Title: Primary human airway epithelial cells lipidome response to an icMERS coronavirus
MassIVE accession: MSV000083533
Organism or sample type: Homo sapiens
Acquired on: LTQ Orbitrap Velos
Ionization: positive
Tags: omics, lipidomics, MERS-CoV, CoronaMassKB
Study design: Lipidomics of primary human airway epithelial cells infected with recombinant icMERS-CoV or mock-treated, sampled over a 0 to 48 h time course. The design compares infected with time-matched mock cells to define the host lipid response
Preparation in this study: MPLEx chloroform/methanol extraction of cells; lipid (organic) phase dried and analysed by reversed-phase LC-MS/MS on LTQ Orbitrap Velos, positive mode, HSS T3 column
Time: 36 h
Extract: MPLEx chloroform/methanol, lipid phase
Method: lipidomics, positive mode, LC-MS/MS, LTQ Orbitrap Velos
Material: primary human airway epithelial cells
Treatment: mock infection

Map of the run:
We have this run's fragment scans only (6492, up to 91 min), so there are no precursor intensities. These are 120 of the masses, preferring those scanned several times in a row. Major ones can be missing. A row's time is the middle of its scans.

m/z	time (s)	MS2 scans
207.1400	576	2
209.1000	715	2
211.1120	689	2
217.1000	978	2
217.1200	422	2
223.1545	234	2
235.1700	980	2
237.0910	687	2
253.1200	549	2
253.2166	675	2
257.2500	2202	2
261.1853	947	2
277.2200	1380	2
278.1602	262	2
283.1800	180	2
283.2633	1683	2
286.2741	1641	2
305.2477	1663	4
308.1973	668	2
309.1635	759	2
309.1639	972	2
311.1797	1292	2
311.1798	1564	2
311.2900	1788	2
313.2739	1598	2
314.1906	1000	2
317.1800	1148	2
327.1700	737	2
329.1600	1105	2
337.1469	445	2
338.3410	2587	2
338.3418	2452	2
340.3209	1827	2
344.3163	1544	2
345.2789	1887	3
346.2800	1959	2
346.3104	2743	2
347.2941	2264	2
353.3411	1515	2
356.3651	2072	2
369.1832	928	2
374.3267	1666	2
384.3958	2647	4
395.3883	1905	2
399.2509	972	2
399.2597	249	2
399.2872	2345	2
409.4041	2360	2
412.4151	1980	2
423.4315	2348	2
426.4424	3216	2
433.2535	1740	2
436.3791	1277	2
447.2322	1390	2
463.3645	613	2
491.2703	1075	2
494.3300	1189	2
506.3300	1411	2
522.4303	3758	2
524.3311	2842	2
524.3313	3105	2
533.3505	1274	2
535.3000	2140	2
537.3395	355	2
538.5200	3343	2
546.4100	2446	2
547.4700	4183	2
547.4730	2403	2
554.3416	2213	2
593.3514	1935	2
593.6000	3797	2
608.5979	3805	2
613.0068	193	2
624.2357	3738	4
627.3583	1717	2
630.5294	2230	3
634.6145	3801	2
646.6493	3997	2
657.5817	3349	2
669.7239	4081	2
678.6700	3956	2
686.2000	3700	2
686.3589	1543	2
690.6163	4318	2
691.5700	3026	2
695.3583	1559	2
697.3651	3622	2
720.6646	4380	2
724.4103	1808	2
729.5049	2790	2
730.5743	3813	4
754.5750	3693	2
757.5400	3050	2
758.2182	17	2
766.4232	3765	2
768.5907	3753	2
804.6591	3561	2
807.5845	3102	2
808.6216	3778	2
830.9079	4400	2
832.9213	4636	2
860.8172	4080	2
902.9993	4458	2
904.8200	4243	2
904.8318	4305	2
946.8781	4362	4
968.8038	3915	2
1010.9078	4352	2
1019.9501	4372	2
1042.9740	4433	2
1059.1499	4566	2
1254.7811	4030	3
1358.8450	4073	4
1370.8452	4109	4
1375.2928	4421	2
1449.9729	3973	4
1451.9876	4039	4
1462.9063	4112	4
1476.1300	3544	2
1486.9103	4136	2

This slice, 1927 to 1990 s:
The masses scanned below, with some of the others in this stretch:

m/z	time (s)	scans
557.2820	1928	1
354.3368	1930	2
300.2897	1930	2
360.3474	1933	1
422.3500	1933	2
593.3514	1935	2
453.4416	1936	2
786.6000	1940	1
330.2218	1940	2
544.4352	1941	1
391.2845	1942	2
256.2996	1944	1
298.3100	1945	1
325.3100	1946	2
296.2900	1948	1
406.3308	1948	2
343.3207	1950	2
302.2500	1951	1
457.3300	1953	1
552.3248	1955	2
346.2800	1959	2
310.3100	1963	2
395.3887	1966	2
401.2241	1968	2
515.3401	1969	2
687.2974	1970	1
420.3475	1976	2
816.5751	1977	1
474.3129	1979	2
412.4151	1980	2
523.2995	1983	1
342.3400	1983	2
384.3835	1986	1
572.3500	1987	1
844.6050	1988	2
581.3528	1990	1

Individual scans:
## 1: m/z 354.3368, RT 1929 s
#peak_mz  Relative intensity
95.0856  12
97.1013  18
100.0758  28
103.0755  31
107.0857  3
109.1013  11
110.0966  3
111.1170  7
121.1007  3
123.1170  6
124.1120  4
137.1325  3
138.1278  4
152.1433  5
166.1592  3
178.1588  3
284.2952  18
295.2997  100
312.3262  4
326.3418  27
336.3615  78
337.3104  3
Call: The ion is C22H44NO2+. Estimated probability 0.99.
Peaks: 95.0856: C7H11+ | 97.1013: C7H13+ | 100.0758: C5H10NO+ | 103.0755: C5H11O2+ | 109.1013: C8H13+ | 111.1170: C8H15+ | 123.1170: C9H15+ | 124.1120: C8H14N+ | 138.1278: C9H16N+ | 152.1433: C10H18N+ | 284.2952: C18H38NO+ (loss of C4H6O) | 295.2997: C20H39O+ (loss of C2H5NO) | 312.3262: C20H42NO+ (loss of C2H2O) | 326.3418: C21H44NO+ (loss of CO)

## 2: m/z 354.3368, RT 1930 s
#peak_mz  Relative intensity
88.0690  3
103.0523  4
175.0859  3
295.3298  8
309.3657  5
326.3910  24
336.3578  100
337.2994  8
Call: Ion formula probably C22H44NO2+. Much of the strong signal is not assigned to this ion.

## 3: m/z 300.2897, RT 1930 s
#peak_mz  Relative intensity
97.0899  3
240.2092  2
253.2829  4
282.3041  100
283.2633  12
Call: The ion is C18H38NO2+.

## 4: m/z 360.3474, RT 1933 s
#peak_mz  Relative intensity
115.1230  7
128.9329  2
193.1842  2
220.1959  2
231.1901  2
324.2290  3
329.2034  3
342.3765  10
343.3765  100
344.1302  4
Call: Ion formula probably C21H46NO3+.

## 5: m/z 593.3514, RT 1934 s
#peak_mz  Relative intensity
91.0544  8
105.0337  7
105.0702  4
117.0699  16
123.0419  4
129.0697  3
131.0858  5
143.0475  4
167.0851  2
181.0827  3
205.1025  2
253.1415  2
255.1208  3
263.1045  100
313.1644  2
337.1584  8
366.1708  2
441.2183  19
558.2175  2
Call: Low-mass fragments fit 117.0699 C9H9+, 91.0544 C7H7+.

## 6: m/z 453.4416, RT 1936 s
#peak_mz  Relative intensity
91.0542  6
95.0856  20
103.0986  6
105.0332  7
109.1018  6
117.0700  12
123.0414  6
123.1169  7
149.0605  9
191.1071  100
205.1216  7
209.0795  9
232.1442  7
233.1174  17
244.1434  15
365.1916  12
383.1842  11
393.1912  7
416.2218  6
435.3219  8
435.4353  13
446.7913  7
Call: Low-mass fragments fit 123.1169 C9H15+, 117.0700 C9H9+, 109.1018 C8H13+, 103.0986 C3H11N4+, 95.0856 C7H11+, 91.0542 C7H7+. Ranked ion formulas (unconfirmed): C28H57N2O2+ 0.14.

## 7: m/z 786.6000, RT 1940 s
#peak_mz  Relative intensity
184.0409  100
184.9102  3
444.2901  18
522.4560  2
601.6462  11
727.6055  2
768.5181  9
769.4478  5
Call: Ion formula probably C44H85NO8P+.

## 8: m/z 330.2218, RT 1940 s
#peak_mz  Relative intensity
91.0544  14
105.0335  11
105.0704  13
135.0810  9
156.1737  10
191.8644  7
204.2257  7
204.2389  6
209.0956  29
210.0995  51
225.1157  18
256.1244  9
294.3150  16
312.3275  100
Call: Low-mass fragments fit 105.0704 C8H9+, 91.0544 C7H7+.

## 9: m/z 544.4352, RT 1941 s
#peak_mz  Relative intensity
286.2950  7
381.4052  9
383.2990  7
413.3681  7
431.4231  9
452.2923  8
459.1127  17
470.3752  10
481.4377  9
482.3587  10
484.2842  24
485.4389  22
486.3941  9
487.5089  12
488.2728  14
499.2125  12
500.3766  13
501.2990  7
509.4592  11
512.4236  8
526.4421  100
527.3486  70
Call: Ion formula probably C34H58NO4+. A better scan would help confirm this.

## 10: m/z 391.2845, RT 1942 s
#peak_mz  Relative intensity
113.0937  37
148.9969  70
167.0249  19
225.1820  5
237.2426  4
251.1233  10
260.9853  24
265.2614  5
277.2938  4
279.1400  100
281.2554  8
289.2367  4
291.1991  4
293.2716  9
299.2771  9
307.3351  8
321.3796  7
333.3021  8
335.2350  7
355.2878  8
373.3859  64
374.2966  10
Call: Ion formula probably C24H39O4+. Much of the strong signal is not assigned to this ion.

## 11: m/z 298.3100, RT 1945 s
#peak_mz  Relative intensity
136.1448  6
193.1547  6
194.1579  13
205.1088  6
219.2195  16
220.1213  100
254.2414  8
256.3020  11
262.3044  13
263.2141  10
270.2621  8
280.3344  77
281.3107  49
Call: Ion formula probably C19H40NO+.

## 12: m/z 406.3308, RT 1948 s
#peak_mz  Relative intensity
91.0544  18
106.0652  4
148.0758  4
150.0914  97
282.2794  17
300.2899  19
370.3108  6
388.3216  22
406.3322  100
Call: C25H44NO3+; most likely C25H43NO3 as [M+H]+. No structure assigned. Estimated probability 0.94.
Peaks: 91.0544: C7H7+ | 106.0652: C7H8N+ | 150.0914: C9H12NO+ | 282.2794: C18H36NO+ | 300.2899: C18H38NO2+ | 370.3108: C25H40NO+ (loss of 2 H2O) | 388.3216: C25H42NO2+ (loss of H2O) | 406.3322: C25H44NO3+ precursor
Structure candidates for C25H43NO3 [M+H]+, most likely first: 0.21 2-(benzylideneamino)octadecane-1,3,4-triol, CCCCCCCCCCCCCCC(O)C(O)C(CO)N=Cc1ccccc1 | 0.05 N-[(1S,2S)-1,3-dihydroxy-1-phenylpropan-2-yl]hexadecanamide, CCCCCCCCCCCCCCCC(=O)NC(CO)C(O)c1ccccc1 | 0.04 4-(hydroxymethyl)-2-phenyl-6-tetradecyl-1,3-oxazinan-5-ol, CCCCCCCCCCCCCCC1OC(c2ccccc2)NC(CO)C1O | 0.70 other

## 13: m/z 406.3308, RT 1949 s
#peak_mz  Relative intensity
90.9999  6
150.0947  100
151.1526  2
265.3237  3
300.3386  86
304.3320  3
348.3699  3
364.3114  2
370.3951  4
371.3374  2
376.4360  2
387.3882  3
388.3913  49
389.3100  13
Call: Ion formula probably C25H44NO3+.

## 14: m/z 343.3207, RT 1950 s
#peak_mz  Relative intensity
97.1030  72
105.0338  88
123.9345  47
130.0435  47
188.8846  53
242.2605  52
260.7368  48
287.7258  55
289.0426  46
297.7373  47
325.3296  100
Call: Ion formula probably C21H43O3+.

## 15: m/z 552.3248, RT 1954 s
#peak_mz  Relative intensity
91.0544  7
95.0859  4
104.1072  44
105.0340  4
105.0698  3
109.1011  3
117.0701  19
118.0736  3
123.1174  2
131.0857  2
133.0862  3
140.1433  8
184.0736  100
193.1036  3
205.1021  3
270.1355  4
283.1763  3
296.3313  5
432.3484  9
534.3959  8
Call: Low-mass fragments fit 140.1433 C9H18N+, 117.0701 C9H9+, 104.1072 C5H14NO+, 91.0544 C7H7+. Possible markers: 104.1072 (choline).

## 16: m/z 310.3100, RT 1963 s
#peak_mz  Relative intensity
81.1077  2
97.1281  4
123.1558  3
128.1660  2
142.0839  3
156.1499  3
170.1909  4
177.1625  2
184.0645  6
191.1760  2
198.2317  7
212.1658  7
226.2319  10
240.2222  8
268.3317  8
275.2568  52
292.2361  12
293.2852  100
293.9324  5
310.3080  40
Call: The ion is C20H40NO+. Estimated probability 0.93.
Peaks: 293.2852: C20H37O+ (loss of NH3) | 310.3080: C20H40NO+ precursor

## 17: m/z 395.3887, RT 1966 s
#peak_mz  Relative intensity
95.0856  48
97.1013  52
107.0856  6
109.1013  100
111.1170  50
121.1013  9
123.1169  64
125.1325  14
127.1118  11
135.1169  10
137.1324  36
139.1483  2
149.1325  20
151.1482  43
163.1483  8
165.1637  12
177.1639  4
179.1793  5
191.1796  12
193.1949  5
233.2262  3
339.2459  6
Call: C26H51O2+; most likely C26H50O2 as [M+H]+. No structure assigned. Estimated probability 0.76.
Peaks: 95.0856: C7H11+ | 97.1013: C7H13+ | 107.0856: C8H11+ | 109.1013: C8H13+ | 111.1170: C8H15+ | 121.1013: C9H13+ | 123.1169: C9H15+ | 125.1325: C9H17+ | 127.1118: C8H15O+ | 135.1169: C10H15+ | 137.1324: C10H17+ | 149.1325: C11H17+ | 151.1482: C11H19+ | 163.1483: C12H19+ | 165.1637: C12H21+ | 177.1639: C13H21+ | 179.1793: C13H23+ | 191.1796: C14H23+ | 193.1949: C14H25+

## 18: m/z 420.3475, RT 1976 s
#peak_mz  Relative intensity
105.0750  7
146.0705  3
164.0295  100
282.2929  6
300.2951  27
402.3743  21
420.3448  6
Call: The ion is C26H46NO3+. A better scan would help confirm this. Much of the strong signal is not assigned to this ion.

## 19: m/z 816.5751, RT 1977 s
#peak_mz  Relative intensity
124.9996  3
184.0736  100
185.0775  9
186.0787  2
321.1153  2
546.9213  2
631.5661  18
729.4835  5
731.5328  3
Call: Lipid PS 38:2 (C44H82NO10P, [M+H]+); chains and positions are not fixed. Estimated probability 0.93.
Peaks: 184.0736: C5H15NO4P+ | 631.5661: C41H75O4+

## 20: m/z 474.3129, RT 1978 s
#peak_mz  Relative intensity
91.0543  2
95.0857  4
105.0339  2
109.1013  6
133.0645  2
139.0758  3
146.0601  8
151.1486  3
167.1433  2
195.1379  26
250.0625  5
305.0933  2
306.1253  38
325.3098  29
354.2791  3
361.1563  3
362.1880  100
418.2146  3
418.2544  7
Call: Low-mass fragments fit 109.1013 C8H13+. Ranked ion formulas (unconfirmed): C28H45NO3P+ 0.10.

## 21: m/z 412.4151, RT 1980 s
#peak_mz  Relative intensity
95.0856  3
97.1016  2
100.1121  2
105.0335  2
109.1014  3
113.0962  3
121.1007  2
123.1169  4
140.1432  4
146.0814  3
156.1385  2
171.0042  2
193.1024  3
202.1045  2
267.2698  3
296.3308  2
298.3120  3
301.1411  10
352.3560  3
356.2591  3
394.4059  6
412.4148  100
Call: Ion formula probably C26H54NO2+. Estimated probability 0.59.
Peaks: 95.0856: C7H11+ | 97.1016: C7H13+ | 100.1121: C6H14N+ | 109.1014: C8H13+ | 113.0962: C7H13O+ | 121.1007: C9H13+ | 123.1169: C9H15+ | 140.1432: C9H18N+ | 156.1385: C9H18NO+ | 267.2698: C18H35O+ | 296.3308: C20H42N+ | 298.3120: C19H40NO+ | 352.3560: C23H46NO+ (loss of C3H8O) | 394.4059: C26H52NO+ (loss of H2O) | 412.4148: C26H54NO2+ precursor

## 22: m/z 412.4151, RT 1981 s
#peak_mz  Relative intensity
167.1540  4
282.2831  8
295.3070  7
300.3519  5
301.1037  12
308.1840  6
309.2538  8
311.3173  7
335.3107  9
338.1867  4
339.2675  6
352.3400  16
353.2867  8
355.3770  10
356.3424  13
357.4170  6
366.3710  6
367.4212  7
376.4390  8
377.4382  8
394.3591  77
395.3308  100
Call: Ion formula probably C26H54NO2+. Much of the strong signal is not assigned to this ion.

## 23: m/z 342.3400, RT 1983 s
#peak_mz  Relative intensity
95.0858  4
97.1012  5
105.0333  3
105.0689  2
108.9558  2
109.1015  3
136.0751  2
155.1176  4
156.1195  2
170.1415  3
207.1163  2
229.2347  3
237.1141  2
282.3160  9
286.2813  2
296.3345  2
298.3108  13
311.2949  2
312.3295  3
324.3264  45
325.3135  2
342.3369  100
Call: Low-mass fragments fit 109.1015 C8H13+, 97.1012 C7H13+, 95.0858 C7H11+.

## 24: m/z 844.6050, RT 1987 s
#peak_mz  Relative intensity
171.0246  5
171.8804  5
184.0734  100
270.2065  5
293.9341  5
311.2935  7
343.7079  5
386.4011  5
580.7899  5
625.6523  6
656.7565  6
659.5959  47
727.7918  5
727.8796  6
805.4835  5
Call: Level 3: PS 40:2 | C46H86NO10P | [M+H]+.
Peaks: 270.2065: C15H28NO3+ | 311.2935: C20H39O2+ | 386.4011: C24H52NO2+ | 659.5959: C43H79O4+

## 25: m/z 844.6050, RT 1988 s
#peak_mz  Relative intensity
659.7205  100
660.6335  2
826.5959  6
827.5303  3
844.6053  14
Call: The ion is C46H87NO10P+. A better scan would help confirm this. Much of the strong signal is not assigned to this ion.

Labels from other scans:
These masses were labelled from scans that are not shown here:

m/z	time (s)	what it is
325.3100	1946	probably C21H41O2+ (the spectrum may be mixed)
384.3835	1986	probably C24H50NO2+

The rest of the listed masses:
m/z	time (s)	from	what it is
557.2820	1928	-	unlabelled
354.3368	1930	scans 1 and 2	C22H44NO2+
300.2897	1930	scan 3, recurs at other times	probably C18H38NO2+ (perhaps background, or a peak's tail)
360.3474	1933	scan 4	tentatively C21H46NO3+
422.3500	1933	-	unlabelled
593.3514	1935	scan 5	unlabelled
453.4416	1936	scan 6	unlabelled
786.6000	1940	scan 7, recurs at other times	tentatively C44H85NO8P+ (perhaps background, or a peak's tail)
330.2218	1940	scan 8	unlabelled
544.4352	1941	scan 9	tentatively C34H58NO4+
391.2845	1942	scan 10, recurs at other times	tentatively C24H39O4+ (the spectrum may be mixed) (perhaps background, or a peak's tail)
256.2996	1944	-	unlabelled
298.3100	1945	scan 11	tentatively C19H40NO+
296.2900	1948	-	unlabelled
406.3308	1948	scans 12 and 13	probably C25H43NO3 [M+H]+
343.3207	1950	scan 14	tentatively C21H43O3+
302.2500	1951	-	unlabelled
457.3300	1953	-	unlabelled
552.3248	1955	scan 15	unlabelled
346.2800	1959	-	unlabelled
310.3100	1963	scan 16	C20H40NO+
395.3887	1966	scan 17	probably C26H50O2 [M+H]+
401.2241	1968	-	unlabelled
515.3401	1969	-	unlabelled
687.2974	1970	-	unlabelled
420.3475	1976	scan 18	probably C26H46NO3+ (the spectrum may be mixed)
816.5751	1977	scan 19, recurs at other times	PS 38:2, C44H82NO10P [M+H]+ (perhaps background, or a peak's tail)
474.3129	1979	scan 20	unlabelled
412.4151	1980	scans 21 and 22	tentatively C26H54NO2+
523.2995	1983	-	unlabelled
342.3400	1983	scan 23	unlabelled
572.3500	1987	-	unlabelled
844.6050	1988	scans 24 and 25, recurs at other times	PS 40:2, C46H86NO10P [M+H]+ (perhaps background, or a peak's tail)
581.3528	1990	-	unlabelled